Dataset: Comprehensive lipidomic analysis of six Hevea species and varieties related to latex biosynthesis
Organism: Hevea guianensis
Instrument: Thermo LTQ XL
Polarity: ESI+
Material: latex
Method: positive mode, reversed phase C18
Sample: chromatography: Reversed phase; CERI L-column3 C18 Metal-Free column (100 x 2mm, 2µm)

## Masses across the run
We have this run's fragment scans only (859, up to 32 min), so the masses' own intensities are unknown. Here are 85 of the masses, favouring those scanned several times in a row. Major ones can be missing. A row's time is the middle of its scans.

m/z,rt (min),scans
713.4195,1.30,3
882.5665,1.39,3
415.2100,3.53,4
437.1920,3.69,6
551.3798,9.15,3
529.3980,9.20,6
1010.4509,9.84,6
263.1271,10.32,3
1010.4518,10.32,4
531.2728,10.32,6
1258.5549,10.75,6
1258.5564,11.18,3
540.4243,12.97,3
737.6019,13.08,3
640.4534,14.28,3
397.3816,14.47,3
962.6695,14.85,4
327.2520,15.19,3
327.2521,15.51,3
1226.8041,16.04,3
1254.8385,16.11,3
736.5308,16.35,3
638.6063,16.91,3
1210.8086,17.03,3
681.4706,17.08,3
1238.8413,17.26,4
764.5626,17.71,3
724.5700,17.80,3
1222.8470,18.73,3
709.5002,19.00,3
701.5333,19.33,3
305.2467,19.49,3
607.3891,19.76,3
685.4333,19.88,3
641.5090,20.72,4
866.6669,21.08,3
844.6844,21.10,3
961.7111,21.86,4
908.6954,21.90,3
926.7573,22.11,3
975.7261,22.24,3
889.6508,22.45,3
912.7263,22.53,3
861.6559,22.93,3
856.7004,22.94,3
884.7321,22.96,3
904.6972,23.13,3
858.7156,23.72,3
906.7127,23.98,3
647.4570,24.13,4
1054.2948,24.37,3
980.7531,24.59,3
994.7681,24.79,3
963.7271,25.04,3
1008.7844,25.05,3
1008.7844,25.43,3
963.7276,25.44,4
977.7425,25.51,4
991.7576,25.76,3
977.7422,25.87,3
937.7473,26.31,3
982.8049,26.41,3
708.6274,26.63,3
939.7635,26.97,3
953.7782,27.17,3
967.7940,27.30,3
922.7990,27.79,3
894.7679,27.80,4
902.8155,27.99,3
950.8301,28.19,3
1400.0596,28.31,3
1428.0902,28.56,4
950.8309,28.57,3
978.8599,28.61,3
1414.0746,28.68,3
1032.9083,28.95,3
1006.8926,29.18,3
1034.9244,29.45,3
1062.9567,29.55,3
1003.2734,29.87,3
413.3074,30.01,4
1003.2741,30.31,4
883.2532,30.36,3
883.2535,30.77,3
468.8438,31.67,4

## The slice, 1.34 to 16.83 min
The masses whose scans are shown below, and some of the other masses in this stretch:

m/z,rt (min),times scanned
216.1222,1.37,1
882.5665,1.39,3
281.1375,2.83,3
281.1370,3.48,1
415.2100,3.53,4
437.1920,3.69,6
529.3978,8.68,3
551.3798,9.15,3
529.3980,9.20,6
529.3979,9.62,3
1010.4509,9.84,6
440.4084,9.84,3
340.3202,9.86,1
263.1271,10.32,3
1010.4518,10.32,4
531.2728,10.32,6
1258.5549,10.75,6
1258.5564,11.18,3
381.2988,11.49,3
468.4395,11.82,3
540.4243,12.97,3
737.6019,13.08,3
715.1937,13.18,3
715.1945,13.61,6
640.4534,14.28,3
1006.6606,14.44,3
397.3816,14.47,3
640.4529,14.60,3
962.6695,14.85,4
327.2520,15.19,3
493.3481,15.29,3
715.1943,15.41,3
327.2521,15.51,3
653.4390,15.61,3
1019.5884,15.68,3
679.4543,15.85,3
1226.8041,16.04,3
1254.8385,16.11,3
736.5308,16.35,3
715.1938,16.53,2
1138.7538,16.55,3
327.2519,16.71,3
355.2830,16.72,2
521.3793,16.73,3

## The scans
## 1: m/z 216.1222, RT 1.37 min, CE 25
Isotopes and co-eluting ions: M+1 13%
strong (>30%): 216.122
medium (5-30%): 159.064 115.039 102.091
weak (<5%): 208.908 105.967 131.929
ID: Composition C10H18NO4+; not identified further. Confidence 0.98.
Assigned peaks:
m/z 102.091 C5H12NO+
m/z 115.039 C5H7O3+
m/z 159.064 C7H11O4+
m/z 216.122 precursor

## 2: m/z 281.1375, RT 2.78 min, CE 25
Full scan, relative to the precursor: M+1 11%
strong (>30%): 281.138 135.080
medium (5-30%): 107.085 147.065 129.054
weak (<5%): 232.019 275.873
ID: Composition C15H21O5+; not identified further. Confidence 0.99.
Assigned peaks:
m/z 107.085 C8H11+
m/z 129.054 C6H9O3+
m/z 135.080 C9H11O+
m/z 147.065 C6H11O4+
m/z 281.138 precursor
Candidates for C15H22O6 [M+H-H2O]+, with the chance of each:
Cc1ccc(C2OC(CO)C(O)C(C(O)CO)O2)cc1C (10%)
Cc1ccc(C2OCC(O)C(C(O)C(O)CO)O2)cc1C (5%)
none of these (85%)

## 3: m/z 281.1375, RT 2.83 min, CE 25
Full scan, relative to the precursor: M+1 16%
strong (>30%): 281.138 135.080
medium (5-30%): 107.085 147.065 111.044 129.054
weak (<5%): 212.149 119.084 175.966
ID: Composition C15H21O5+; not identified further. Confidence 0.99.
Assigned peaks:
m/z 107.085 C8H11+
m/z 111.044 C6H7O2+
m/z 119.084 C9H11+
m/z 129.054 C6H9O3+
m/z 135.080 C9H11O+
m/z 147.065 C6H11O4+
m/z 281.138 precursor
Candidates for C15H22O6 [M+H-H2O]+, with the chance of each:
Cc1ccc(C2OC(CO)C(O)C(C(O)CO)O2)cc1C (10%)
Cc1ccc(C2OCC(O)C(C(O)C(O)CO)O2)cc1C (5%)
none of these (85%)

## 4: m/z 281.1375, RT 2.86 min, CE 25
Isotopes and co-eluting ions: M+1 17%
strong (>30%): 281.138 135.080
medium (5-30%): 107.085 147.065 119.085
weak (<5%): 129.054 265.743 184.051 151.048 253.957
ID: Composition C15H21O5+; not identified further. Confidence 0.99.
Assigned peaks:
m/z 107.085 C8H11+
m/z 119.085 C9H11+
m/z 129.054 C6H9O3+
m/z 135.080 C9H11O+
m/z 147.065 C6H11O4+
m/z 281.138 precursor
Candidates for C15H22O6 [M+H-H2O]+, with the chance of each:
Cc1ccc(C2OC(CO)C(O)C(C(O)CO)O2)cc1C (10%)
Cc1ccc(C2OCC(O)C(C(O)C(O)CO)O2)cc1C (5%)
none of these (85%)

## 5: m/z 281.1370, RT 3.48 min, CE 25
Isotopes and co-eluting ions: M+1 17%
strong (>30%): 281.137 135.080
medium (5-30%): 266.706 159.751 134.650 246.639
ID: Composition C15H21O5+; not identified further. This scan alone may not settle the call.

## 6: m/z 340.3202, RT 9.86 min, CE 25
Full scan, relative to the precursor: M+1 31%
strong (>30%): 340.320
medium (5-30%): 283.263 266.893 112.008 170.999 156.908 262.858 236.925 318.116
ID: Best ion formula, uncertain: C21H42NO2+.

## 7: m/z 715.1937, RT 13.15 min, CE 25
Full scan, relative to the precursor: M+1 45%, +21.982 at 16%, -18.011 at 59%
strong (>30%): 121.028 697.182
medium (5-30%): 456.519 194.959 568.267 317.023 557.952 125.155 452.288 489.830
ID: Formula C31H37Cl2FN4O10 ([M+H]+), rings plus double bonds: 14. No structure assigned.
Assigned peaks:
m/z 452.288 C27H38N3O3+
m/z 568.267 C30H37FN4O6+•
m/z 697.182 C31H36Cl2FN4O9+

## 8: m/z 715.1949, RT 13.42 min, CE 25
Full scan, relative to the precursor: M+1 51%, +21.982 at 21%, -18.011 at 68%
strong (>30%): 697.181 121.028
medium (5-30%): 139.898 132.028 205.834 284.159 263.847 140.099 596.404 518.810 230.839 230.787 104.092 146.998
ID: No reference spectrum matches. No confident formula. Mass differences fit H2O to 697.181.

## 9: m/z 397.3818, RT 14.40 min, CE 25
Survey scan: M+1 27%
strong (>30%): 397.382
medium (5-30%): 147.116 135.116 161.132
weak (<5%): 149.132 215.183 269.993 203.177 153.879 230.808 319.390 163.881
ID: Best ion formula, uncertain: C29H49+. Confidence 0.63.
Assigned peaks:
m/z 135.116 C10H15+
m/z 147.116 C11H15+
m/z 149.132 C11H17+
m/z 161.132 C12H17+
m/z 397.382 precursor

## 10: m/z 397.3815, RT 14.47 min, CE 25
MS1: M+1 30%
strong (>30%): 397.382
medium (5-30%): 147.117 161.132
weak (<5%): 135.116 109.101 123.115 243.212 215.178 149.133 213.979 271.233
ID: Composition C29H49+; not identified further. Confidence 0.98.
Assigned peaks:
m/z 109.101 C8H13+
m/z 123.115 C9H15+
m/z 135.116 C10H15+
m/z 147.117 C11H15+
m/z 161.132 C12H17+
m/z 215.178 C16H23+
m/z 397.382 precursor

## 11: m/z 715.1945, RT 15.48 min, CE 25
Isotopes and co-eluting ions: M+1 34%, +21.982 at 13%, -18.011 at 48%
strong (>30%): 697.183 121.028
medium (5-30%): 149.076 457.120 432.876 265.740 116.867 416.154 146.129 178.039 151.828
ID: Formula C26H30F3N10O9P ([M+H]+), rings plus double bonds: 16. No structure assigned.
Assigned peaks:
m/z 146.129 C6H16N3O+
m/z 697.183 C26H29F3N10O8P+

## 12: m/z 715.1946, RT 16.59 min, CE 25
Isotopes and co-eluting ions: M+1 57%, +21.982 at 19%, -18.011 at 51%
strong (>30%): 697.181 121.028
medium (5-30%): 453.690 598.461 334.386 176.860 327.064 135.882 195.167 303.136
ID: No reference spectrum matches. Ranked ion formulas (unconfirmed): C28H40KN2O17+ 0.79. If right, neutral C28H40N2O17, [M+K]+. Assuming C28H40KN2O17+: fragment formulas: 697.181 C28H38KN2O16+, 327.064 C21H11O4+, 303.136 C21H19O2+, 121.028 C7H5O2+. Mass differences fit H2O to 697.181.

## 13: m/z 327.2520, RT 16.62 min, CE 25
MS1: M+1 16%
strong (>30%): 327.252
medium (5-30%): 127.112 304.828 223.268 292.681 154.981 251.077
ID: Best ion formula, uncertain: C19H35O4+. This scan alone may not settle the call.

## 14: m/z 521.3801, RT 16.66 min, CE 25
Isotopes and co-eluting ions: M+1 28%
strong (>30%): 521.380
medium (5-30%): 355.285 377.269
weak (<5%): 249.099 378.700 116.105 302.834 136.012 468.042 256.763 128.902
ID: Best ion formula, uncertain: C29H54NaO6+. This scan alone may not settle the call.

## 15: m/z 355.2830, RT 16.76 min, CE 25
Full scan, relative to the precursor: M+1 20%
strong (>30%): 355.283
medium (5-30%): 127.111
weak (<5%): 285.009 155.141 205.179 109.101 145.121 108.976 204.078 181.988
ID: Composition C21H39O4+; not identified further. This scan alone may not settle the call. Confidence 0.96.
Assigned peaks:
m/z 109.101 C8H13+
m/z 127.111 C8H15O+
m/z 145.121 C8H17O2+
m/z 155.141 C10H19O+
m/z 205.179 C11H25O3+
m/z 355.283 precursor

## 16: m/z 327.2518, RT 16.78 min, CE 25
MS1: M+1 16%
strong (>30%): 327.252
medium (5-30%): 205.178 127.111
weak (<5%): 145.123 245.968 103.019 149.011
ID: Composition C19H35O4+; not identified further. This scan alone may not settle the call.

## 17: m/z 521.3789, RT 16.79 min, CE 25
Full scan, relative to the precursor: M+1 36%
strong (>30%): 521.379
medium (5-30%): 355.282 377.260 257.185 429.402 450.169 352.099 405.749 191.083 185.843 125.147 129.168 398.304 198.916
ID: Best ion formula, uncertain: C29H54NaO6+. This scan alone may not settle the call.

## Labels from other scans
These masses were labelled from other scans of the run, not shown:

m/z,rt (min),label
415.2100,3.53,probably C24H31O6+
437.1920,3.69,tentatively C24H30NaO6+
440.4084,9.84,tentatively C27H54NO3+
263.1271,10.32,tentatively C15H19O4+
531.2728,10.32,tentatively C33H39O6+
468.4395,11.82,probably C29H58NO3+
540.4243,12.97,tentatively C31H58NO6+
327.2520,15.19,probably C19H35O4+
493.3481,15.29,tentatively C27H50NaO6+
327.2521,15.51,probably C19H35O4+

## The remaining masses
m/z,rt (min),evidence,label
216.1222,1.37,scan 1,C10H18NO4+
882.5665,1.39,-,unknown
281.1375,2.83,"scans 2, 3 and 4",C15H21O5+
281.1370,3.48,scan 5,probably C15H21O5+
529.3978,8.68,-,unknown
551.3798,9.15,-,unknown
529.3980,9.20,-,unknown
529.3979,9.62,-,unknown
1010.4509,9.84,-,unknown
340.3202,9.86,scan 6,tentatively C21H42NO2+
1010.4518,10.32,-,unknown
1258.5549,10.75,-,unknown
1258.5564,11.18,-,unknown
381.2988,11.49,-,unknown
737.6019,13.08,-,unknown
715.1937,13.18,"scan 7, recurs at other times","probably C31H37Cl2FN4O10 [M+H]+ (perhaps background, or a peak's tail)"
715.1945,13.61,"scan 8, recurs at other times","unknown (perhaps background, or a peak's tail)"
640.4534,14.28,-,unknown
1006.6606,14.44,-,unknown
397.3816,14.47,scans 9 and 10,tentatively C29H49+
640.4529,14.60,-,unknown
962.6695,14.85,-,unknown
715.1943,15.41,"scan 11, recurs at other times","probably C26H30F3N10O9P [M+H]+ (perhaps background, or a peak's tail)"
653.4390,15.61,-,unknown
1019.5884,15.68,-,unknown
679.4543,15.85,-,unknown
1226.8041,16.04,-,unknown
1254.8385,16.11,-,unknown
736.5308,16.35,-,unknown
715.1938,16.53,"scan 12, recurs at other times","unknown (perhaps background, or a peak's tail)"
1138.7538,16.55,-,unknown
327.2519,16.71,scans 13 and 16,tentatively C19H35O4+
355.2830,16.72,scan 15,probably C21H39O4+
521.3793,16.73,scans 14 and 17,tentatively C29H54NaO6+